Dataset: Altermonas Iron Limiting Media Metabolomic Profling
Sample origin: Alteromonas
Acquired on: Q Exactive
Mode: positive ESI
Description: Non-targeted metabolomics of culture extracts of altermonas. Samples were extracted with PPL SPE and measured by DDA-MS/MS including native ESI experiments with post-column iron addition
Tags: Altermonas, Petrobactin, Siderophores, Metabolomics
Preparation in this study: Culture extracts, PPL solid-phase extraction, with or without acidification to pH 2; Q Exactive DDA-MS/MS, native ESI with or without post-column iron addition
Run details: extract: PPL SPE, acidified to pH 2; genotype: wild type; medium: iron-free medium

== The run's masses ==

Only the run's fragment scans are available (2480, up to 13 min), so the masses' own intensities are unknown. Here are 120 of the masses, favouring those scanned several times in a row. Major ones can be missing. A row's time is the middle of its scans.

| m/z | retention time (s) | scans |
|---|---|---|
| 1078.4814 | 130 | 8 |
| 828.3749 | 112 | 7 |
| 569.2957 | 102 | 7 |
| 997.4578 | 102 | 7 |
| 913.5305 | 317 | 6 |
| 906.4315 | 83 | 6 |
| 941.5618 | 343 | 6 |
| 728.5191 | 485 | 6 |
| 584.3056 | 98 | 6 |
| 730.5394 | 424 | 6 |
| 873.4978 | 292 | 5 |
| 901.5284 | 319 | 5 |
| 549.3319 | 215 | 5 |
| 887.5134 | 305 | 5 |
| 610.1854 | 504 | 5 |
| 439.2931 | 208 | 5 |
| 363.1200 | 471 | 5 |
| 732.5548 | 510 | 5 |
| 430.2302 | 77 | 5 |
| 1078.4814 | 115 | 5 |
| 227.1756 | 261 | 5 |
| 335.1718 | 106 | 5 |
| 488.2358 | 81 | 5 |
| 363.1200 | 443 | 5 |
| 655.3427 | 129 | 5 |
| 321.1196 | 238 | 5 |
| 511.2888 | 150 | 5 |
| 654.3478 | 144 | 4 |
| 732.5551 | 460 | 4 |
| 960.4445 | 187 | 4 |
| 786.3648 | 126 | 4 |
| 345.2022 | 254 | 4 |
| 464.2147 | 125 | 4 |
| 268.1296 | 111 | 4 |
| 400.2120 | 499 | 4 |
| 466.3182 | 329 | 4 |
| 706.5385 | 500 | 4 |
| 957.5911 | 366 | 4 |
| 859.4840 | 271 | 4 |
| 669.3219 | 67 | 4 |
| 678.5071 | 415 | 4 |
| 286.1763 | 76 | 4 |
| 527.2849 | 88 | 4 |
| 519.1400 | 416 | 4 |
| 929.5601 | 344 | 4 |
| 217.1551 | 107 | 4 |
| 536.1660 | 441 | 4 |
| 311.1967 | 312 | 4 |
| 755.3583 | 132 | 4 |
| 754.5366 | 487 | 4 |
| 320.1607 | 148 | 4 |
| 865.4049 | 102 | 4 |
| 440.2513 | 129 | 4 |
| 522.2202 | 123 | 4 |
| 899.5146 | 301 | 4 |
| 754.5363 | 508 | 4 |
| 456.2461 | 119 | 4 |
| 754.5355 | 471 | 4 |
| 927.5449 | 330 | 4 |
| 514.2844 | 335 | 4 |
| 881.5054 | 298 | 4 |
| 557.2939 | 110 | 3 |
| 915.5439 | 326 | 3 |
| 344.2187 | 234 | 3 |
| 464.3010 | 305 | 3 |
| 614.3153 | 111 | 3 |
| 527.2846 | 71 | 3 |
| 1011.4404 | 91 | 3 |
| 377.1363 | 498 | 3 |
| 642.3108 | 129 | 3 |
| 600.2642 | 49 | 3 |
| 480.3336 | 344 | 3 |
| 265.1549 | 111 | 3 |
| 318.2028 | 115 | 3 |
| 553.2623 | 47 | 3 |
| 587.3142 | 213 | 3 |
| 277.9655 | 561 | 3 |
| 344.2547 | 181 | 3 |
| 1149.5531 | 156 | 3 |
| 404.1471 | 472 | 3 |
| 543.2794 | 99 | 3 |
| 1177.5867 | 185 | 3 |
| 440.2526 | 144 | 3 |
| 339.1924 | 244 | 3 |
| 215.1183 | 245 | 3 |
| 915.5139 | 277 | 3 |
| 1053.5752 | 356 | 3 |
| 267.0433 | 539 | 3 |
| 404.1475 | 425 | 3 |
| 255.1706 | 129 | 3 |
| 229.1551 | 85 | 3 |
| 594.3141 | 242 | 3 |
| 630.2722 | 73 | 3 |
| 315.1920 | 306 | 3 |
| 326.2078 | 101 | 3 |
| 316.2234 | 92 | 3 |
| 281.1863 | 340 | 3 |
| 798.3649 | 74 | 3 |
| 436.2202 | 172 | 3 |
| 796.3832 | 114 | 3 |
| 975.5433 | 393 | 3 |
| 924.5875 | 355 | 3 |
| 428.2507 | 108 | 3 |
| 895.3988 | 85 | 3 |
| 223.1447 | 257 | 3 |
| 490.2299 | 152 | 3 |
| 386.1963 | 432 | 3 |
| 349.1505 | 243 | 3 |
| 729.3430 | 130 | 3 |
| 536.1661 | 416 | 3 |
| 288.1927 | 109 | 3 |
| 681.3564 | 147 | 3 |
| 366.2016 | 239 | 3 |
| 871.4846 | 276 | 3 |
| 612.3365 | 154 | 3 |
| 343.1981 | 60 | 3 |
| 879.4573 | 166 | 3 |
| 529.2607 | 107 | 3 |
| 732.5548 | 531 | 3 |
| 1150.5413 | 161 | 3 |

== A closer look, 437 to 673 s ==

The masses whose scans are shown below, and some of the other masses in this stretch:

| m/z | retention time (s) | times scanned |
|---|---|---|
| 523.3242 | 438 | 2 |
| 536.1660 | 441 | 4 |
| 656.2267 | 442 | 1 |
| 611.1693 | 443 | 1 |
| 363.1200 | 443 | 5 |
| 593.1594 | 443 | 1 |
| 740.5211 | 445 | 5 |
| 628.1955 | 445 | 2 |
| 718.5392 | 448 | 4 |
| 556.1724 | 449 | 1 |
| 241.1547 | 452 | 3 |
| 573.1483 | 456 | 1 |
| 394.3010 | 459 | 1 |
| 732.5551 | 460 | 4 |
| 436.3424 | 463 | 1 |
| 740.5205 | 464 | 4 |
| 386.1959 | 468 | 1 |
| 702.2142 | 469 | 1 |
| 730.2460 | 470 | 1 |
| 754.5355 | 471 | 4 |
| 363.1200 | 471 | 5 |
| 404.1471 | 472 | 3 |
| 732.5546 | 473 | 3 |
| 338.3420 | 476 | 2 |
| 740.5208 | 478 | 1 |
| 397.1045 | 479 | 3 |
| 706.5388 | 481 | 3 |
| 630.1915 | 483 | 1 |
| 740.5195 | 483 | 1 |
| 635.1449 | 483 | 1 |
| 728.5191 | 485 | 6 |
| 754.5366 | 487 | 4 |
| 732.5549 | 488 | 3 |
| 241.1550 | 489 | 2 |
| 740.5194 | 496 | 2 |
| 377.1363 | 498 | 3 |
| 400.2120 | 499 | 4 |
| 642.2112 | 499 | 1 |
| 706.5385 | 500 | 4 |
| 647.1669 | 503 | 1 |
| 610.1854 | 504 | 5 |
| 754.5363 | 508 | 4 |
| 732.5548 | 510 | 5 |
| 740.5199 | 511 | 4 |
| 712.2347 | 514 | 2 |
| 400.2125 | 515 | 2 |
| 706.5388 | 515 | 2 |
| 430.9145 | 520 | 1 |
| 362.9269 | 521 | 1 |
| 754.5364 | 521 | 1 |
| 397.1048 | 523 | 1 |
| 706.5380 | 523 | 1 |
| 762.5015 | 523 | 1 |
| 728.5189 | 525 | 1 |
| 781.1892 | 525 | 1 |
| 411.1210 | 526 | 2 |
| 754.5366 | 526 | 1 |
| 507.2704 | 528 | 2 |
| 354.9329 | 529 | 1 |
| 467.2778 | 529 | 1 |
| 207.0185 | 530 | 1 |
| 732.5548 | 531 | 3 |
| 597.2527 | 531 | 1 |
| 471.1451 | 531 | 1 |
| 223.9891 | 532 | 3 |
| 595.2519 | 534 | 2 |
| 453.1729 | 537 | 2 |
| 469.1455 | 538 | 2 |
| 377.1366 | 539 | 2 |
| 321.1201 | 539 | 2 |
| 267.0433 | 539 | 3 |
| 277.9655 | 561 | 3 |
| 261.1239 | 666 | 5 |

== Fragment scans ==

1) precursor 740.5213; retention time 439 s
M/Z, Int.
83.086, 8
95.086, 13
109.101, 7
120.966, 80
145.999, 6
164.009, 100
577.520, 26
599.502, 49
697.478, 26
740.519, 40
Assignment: Ion C39H76NNaO8P+, likely [M+Na]+ of C39H76NO8P; structure open.
Annotated peaks: 83.086 = C6H11+; 95.086 = C7H11+; 109.101 = C8H13+; 145.999 = C2H6NNaO3P+; 164.009 = C2H8NNaO4P+; 599.502 = C37H68NaO4+; 697.478 = C37H71NaO8P+ loss of C2H5N; 740.519 = precursor

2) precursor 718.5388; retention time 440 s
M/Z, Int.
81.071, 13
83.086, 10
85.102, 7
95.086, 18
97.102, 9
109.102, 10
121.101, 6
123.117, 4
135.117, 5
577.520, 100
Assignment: [M+H]+ of PE 34:1, C39H76NO8P (rule-based lipid annotation).
Annotated peaks: 81.071 = C6H9+; 83.086 = C6H11+; 85.102 = C6H13+; 95.086 = C7H11+; 97.102 = C7H13+; 109.102 = C8H13+; 121.101 = C9H13+; 135.117 = C10H15+; 577.520 = C37H69O4+

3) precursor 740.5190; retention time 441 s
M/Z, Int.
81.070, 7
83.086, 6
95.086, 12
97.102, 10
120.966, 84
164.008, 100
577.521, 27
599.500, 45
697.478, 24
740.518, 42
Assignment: Ion C39H76NNaO8P+, likely [M+Na]+ of C39H76NO8P; structure open.
Annotated peaks: 81.070 = C6H9+; 83.086 = C6H11+; 95.086 = C7H11+; 97.102 = C7H13+; 164.008 = C2H8NNaO4P+; 577.521 = C37H69O4+; 599.500 = C37H68NaO4+; 697.478 = C37H71NaO8P+ loss of C2H5N; 740.518 = precursor

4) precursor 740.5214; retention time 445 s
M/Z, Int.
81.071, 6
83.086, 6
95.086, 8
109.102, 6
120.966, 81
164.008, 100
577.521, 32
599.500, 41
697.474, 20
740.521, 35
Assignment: Ion C39H76NNaO8P+, likely [M+Na]+ of C39H76NO8P; structure open.
Annotated peaks: 81.071 = C6H9+; 83.086 = C6H11+; 95.086 = C7H11+; 109.102 = C8H13+; 164.008 = C2H8NNaO4P+; 577.521 = C37H69O4+; 599.500 = C37H68NaO4+; 740.521 = precursor

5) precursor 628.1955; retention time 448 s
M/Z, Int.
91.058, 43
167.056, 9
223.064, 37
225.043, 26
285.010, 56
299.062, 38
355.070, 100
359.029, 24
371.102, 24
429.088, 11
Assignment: Reads as siloxane background ion.

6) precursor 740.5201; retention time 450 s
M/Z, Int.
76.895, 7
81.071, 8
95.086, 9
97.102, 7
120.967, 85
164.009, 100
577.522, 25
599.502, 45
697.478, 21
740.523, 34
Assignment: Ion C39H76NNaO8P+, likely [M+Na]+ of C39H76NO8P; structure open.
Annotated peaks: 81.071 = C6H9+; 95.086 = C7H11+; 97.102 = C7H13+; 164.009 = C2H8NNaO4P+; 577.522 = C37H69O4+; 599.502 = C37H68NaO4+; 697.478 = C37H71NaO8P+ loss of C2H5N; 740.523 = precursor

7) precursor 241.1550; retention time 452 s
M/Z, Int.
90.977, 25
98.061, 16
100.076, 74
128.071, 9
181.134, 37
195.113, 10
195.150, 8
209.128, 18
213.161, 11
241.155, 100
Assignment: Ion C12H21N2O3+, likely [M+H]+ of C12H20N2O3; structure open. Likely class: Carboxylic acids and derivatives.
Annotated peaks: 98.061 = C5H8NO+; 100.076 = C5H10NO+; 128.071 = C6H10NO2+; 181.134 = C10H17N2O+ loss of C2H4O2; 195.113 = C10H15N2O2+ loss of C2H6O; 195.150 = C11H19N2O+ loss of CH2O2; 209.128 = C11H17N2O2+ loss of CH4O; 213.161 = C11H21N2O2+ loss of CO; 241.155 = precursor
Ranked candidates for C12H20N2O3 [M+H]+: 21% Gallaecimonamide B, COC12CCCN1C(=O)C(CC(C)C)NC2=O; 13% Methylcordysinin A, COC1CCC2C(=O)NC(CC(C)C)C(=O)N12; 66% none of these

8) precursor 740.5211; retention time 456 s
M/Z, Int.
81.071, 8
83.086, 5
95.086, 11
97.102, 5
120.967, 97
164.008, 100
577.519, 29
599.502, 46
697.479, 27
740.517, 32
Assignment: Ion C39H76NNaO8P+, likely [M+Na]+ of C39H76NO8P; structure open.
Annotated peaks: 81.071 = C6H9+; 83.086 = C6H11+; 95.086 = C7H11+; 97.102 = C7H13+; 164.008 = C2H8NNaO4P+; 599.502 = C37H68NaO4+; 697.479 = C37H71NaO8P+ loss of C2H5N; 740.517 = precursor

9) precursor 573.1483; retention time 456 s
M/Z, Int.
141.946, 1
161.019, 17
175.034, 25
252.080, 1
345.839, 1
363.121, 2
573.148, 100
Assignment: Tentative formulas, best first: C28H26N2NaO10+ 0.14.

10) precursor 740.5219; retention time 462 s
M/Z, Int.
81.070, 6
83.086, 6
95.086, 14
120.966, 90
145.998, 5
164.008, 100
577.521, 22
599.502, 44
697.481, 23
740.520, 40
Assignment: Ion C39H76NNaO8P+, likely [M+Na]+ of C39H76NO8P; structure open.
Annotated peaks: 81.070 = C6H9+; 83.086 = C6H11+; 95.086 = C7H11+; 145.998 = C2H6NNaO3P+; 164.008 = C2H8NNaO4P+; 599.502 = C37H68NaO4+; 697.481 = C37H71NaO8P+ loss of C2H5N; 740.520 = precursor

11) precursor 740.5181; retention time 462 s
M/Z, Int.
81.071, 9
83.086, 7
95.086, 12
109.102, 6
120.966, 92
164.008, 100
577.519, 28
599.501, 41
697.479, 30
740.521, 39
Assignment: Ion C39H76NNaO8P+, likely [M+Na]+ of C39H76NO8P; structure open.
Annotated peaks: 81.071 = C6H9+; 83.086 = C6H11+; 95.086 = C7H11+; 109.102 = C8H13+; 164.008 = C2H8NNaO4P+; 599.501 = C37H68NaO4+; 697.479 = C37H71NaO8P+ loss of C2H5N; 740.521 = precursor

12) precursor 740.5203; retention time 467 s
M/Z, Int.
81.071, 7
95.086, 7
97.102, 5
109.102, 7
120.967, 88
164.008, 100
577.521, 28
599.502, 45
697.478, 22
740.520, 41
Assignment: Ion C39H76NNaO8P+, likely [M+Na]+ of C39H76NO8P; structure open.
Annotated peaks: 81.071 = C6H9+; 95.086 = C7H11+; 97.102 = C7H13+; 109.102 = C8H13+; 164.008 = C2H8NNaO4P+; 599.502 = C37H68NaO4+; 697.478 = C37H71NaO8P+ loss of C2H5N; 740.520 = precursor

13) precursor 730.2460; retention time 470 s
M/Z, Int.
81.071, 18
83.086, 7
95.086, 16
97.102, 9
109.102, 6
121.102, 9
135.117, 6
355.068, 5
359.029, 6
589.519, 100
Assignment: Small ions: 135.117 C10H15+, 121.102 C9H13+, 109.102 C8H13+, 97.102 C7H13+, 95.086 C7H11+, 83.086 C6H11+, 81.071 C6H9+.

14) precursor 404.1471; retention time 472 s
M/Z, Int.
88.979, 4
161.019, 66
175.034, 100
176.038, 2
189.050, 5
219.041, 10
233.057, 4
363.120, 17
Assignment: Tentative formulas, best first: C19H22N3O7+ 0.09; C14H27N3NaO7S+ 0.09.

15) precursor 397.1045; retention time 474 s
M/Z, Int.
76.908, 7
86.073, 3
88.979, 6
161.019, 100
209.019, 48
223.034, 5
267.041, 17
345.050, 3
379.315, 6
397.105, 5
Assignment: Tentative formulas, best first: C20H17N2O7+ 0.16.

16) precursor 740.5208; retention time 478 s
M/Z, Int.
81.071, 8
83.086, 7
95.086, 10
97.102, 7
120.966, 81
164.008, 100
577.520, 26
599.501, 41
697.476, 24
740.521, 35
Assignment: Ion C39H76NNaO8P+, likely [M+Na]+ of C39H76NO8P; structure open.
Annotated peaks: 81.071 = C6H9+; 83.086 = C6H11+; 95.086 = C7H11+; 97.102 = C7H13+; 164.008 = C2H8NNaO4P+; 599.501 = C37H68NaO4+; 697.476 = C37H71NaO8P+ loss of C2H5N; 740.521 = precursor

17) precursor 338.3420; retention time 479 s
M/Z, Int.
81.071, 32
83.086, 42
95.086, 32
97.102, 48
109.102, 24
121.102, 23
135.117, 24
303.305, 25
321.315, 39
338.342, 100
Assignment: Ion C22H44NO+, likely [M+H]+ of C22H43NO; structure open.
Annotated peaks: 81.071 = C6H9+; 83.086 = C6H11+; 95.086 = C7H11+; 97.102 = C7H13+; 109.102 = C8H13+; 121.102 = C9H13+; 135.117 = C10H15+; 303.305 = C22H39+ loss of H2O + NH3; 321.315 = C22H41O+ loss of NH3; 338.342 = precursor

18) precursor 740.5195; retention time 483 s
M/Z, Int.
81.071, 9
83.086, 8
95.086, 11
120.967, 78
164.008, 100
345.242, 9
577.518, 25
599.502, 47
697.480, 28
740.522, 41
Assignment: Ion C39H76NNaO8P+, likely [M+Na]+ of C39H76NO8P; structure open.
Annotated peaks: 81.071 = C6H9+; 83.086 = C6H11+; 95.086 = C7H11+; 164.008 = C2H8NNaO4P+; 345.242 = C22H33O3+; 599.502 = C37H68NaO4+; 697.480 = C37H71NaO8P+ loss of C2H5N; 740.522 = precursor

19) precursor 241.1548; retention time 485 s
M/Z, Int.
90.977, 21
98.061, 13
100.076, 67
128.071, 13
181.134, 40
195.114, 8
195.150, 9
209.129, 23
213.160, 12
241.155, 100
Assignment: Ion C12H21N2O3+, likely [M+H]+ of C12H20N2O3; structure open.
Annotated peaks: 98.061 = C5H8NO+; 100.076 = C5H10NO+; 128.071 = C6H10NO2+; 181.134 = C10H17N2O+ loss of C2H4O2; 195.114 = C10H15N2O2+ loss of C2H6O; 195.150 = C11H19N2O+ loss of CH2O2; 209.129 = C11H17N2O2+ loss of CH4O; 213.160 = C11H21N2O2+ loss of CO; 241.155 = precursor
Ranked candidates for C12H20N2O3 [M+H]+: 21% Gallaecimonamide B, COC12CCCN1C(=O)C(CC(C)C)NC2=O; 13% Methylcordysinin A, COC1CCC2C(=O)NC(CC(C)C)C(=O)N12; 66% none of these

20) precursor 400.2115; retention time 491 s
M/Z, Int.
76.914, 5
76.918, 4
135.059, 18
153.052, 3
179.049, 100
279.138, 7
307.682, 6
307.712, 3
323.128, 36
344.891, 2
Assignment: Tentative formulas, best first: C23H30NO5+ 0.50. Under C23H30NO5+: fragments: 323.128 C20H19O4+, 279.138 C19H19O2+, 179.049 C13H7O+.

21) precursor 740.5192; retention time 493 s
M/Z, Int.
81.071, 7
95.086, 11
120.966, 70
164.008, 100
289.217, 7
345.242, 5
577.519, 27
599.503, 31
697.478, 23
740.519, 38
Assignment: Ion C39H76NNaO8P+, likely [M+Na]+ of C39H76NO8P; structure open.
Annotated peaks: 81.071 = C6H9+; 95.086 = C7H11+; 164.008 = C2H8NNaO4P+; 289.217 = C19H29O2+; 599.503 = C37H68NaO4+; 697.478 = C37H71NaO8P+ loss of C2H5N; 740.519 = precursor

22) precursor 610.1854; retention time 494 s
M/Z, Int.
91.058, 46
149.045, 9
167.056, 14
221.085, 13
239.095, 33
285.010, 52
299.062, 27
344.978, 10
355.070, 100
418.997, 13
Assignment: Reads as siloxane background ion.

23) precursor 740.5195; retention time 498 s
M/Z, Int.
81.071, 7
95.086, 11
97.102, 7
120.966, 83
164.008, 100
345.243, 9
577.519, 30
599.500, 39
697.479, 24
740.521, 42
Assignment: Ion C39H76NNaO8P+, likely [M+Na]+ of C39H76NO8P; structure open. Likely class: Glycerophospholipids.
Annotated peaks: 81.071 = C6H9+; 95.086 = C7H11+; 97.102 = C7H13+; 164.008 = C2H8NNaO4P+; 345.243 = C22H33O3+; 599.500 = C37H68NaO4+; 697.479 = C37H71NaO8P+ loss of C2H5N; 740.521 = precursor

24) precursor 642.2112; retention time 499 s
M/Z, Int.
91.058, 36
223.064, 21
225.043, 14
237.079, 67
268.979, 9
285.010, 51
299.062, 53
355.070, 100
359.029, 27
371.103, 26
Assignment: Reads as siloxane background ion.

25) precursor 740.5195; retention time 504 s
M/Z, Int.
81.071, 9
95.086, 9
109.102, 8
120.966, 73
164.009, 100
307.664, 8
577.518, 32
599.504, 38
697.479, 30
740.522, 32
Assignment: Ion C39H76NNaO8P+, likely [M+Na]+ of C39H76NO8P; structure open. Likely class: Glycerophospholipids.
Annotated peaks: 81.071 = C6H9+; 95.086 = C7H11+; 109.102 = C8H13+; 164.009 = C2H8NNaO4P+; 599.504 = C37H68NaO4+; 697.479 = C37H71NaO8P+ loss of C2H5N; 740.522 = precursor

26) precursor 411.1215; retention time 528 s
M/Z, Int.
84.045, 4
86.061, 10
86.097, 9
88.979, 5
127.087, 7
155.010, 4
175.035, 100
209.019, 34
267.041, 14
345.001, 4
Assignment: Small ions: 127.087 C6H11N2O+, 86.097 C5H12N+, 86.061 C4H8NO+.

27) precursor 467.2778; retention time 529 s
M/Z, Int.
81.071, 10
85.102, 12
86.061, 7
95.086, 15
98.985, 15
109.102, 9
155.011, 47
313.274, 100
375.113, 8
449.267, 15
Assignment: Best ion formula, uncertain: C22H44O8P+.
Annotated peaks: 81.071 = C6H9+; 85.102 = C6H13+; 95.086 = C7H11+; 98.985 = H4O4P+; 109.102 = C8H13+; 155.011 = C3H8O5P+; 313.274 = C19H37O3+; 449.267 = C22H42O7P+ loss of H2O

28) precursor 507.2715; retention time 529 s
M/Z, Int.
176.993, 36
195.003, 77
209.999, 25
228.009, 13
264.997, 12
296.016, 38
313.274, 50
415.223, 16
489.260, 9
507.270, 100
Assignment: Likely the lipid LPG 16:0 (C22H45O9P, [M+Na]+).
Annotated peaks: 176.993 = C3H7NaO5P+; 195.003 = C3H9NaO6P+; 313.274 = C19H37O3+; 489.260 = C22H43NaO8P+ loss of H2O; 507.270 = precursor

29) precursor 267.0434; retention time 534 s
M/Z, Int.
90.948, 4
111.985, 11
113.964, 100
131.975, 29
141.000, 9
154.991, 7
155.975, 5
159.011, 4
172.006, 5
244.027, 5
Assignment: Tentative formulas, best first: C11H11N2O4S+ 0.80. If right, neutral C11H10N2O4S, [M+H]+. Under C11H11N2O4S+: assigned product ions: 172.006 C6H6NO3S+, 154.991 C5H3N2O2S+, 141.000 C6H5O2S+, 131.975 C3H2NO3S+, 113.964 C3NO2S+, 111.985 C4H2NOS+.

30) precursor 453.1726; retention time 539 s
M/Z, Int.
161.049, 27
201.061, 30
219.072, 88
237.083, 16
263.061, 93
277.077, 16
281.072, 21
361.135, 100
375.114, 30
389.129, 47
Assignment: Reads as metal adduct ion.

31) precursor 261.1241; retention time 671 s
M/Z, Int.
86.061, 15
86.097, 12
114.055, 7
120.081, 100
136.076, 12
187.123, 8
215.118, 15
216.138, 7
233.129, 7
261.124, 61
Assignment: Likely cyclo(-L-Phe-D-6-Hyp), O=C1C(Cc2ccccc2)N=C(O)C2(O)CCCN12 or a close isomer (C14H16N2O3, [M+H]+).
Annotated peaks: 86.061 = C4H8NO+; 86.097 = C5H12N+; 114.055 = C5H8NO2+; 120.081 = C8H10N+; 136.076 = C8H10NO+; 187.123 = C12H15N2+ loss of C2H2O3; 215.118 = C13H15N2O+ loss of CH2O2; 233.129 = C13H17N2O2+ loss of CO; 261.124 = precursor

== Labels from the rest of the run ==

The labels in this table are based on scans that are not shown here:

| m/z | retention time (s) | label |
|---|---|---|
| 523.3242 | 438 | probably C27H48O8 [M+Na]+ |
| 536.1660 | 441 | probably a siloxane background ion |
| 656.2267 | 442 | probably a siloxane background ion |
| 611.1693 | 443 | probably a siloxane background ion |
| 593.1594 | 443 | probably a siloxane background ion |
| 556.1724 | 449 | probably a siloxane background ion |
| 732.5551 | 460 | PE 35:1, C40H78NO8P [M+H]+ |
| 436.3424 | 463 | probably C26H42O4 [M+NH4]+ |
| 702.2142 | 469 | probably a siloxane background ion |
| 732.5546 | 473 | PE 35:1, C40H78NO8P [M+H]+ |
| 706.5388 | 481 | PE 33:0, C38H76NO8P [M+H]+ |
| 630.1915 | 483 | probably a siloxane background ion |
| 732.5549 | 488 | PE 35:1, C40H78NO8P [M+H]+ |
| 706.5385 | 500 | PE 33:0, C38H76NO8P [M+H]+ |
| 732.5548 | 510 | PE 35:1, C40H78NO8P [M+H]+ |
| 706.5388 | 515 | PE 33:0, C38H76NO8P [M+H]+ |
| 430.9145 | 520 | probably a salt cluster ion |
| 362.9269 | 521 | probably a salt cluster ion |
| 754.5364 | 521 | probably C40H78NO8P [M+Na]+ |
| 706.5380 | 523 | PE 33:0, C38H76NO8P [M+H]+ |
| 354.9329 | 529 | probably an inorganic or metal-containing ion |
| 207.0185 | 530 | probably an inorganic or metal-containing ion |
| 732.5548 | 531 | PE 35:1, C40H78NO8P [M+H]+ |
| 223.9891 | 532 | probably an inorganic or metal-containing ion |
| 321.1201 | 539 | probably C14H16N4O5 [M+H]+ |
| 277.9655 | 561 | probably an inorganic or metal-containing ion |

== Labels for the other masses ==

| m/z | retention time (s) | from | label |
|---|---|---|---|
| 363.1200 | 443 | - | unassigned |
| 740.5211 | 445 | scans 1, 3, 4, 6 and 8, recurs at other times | probably C39H76NO8P [M+Na]+ (perhaps background, or a peak's tail) |
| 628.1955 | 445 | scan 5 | probably a siloxane background ion |
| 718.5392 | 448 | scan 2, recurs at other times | PE 34:1, C39H76NO8P [M+H]+ (perhaps background, or a peak's tail) |
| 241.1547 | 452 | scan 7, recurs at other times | probably C12H20N2O3 [M+H]+ (perhaps background, or a peak's tail) |
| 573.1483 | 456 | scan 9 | unassigned |
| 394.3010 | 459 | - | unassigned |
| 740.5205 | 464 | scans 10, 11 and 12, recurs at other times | probably C39H76NO8P [M+Na]+ (perhaps background, or a peak's tail) |
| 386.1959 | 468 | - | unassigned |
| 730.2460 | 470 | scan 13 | unassigned |
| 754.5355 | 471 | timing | probably [M+Na]+ of the molecule that gives 732.5546 (PE 35:1) |
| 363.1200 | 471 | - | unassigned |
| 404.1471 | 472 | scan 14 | unassigned |
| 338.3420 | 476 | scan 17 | probably C22H43NO [M+H]+ |
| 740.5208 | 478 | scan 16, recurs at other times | probably C39H76NO8P [M+Na]+ (perhaps background, or a peak's tail) |
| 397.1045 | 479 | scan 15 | unassigned |
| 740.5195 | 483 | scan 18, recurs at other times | probably C39H76NO8P [M+Na]+ (perhaps background, or a peak's tail) |
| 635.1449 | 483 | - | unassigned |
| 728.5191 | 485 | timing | probably [M+Na]+ of the molecule that gives 706.5388 (PE 33:0) |
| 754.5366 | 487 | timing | probably [M+Na]+ of the molecule that gives 732.5549 (PE 35:1) |
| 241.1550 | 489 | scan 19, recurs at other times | probably C12H20N2O3 [M+H]+ (perhaps background, or a peak's tail) |
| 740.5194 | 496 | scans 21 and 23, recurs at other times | probably C39H76NO8P [M+Na]+ (perhaps background, or a peak's tail) |
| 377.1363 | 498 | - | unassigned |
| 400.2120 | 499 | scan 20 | unassigned |
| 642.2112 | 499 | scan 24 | probably a siloxane background ion |
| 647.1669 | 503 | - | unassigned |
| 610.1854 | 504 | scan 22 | probably a siloxane background ion |
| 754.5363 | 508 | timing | probably [M+Na]+ of the molecule that gives 732.5548 (PE 35:1) |
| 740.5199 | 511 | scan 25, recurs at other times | probably C39H76NO8P [M+Na]+ (perhaps background, or a peak's tail) |
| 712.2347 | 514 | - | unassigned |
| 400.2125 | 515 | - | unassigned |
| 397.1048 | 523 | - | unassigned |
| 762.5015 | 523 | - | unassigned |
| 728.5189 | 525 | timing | probably [M+Na]+ of the molecule that gives 706.5380 (PE 33:0) |
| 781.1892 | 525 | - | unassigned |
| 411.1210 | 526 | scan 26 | unassigned |
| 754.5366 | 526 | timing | probably [M+Na]+ of the molecule that gives 732.5548 (PE 35:1) |
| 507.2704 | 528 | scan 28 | likely LPG 16:0, C22H45O9P [M+Na]+ |
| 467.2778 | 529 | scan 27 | tentatively C22H44O8P+ |
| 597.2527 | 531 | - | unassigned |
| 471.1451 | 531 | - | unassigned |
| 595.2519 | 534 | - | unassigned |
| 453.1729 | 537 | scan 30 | probably a metal adduct ion |
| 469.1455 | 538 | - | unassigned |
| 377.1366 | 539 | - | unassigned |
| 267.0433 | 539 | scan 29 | unassigned |
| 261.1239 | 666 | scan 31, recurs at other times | likely cyclo(-L-Phe-D-6-Hyp) or an isomer, C14H16N2O3 [M+H]+ (perhaps background, or a peak's tail) |

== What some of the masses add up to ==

- At 473 s, 2 masses probably come from one molecule, PE 35:1 (C40H78NO8P): 732.5546 [M+H]+ and 754.5355 [M+Na]+.
- At 481 s, 2 masses probably come from one molecule, PE 33:0 (C38H76NO8P): 706.5388 [M+H]+ and 728.5191 [M+Na]+.
- At 488 s, 2 masses probably come from one molecule, PE 35:1 (C40H78NO8P): 732.5549 [M+H]+ and 754.5366 [M+Na]+.
- At 510 s, 2 masses probably come from one molecule, PE 35:1 (C40H78NO8P): 732.5548 [M+H]+ and 754.5363 [M+Na]+.
- At 523 s, 2 masses probably come from one molecule, PE 33:0 (C38H76NO8P): 706.5380 [M+H]+ and 728.5189 [M+Na]+.
- At 531 s, 2 masses probably come from one molecule, PE 35:1 (C40H78NO8P): 732.5548 [M+H]+ and 754.5366 [M+Na]+.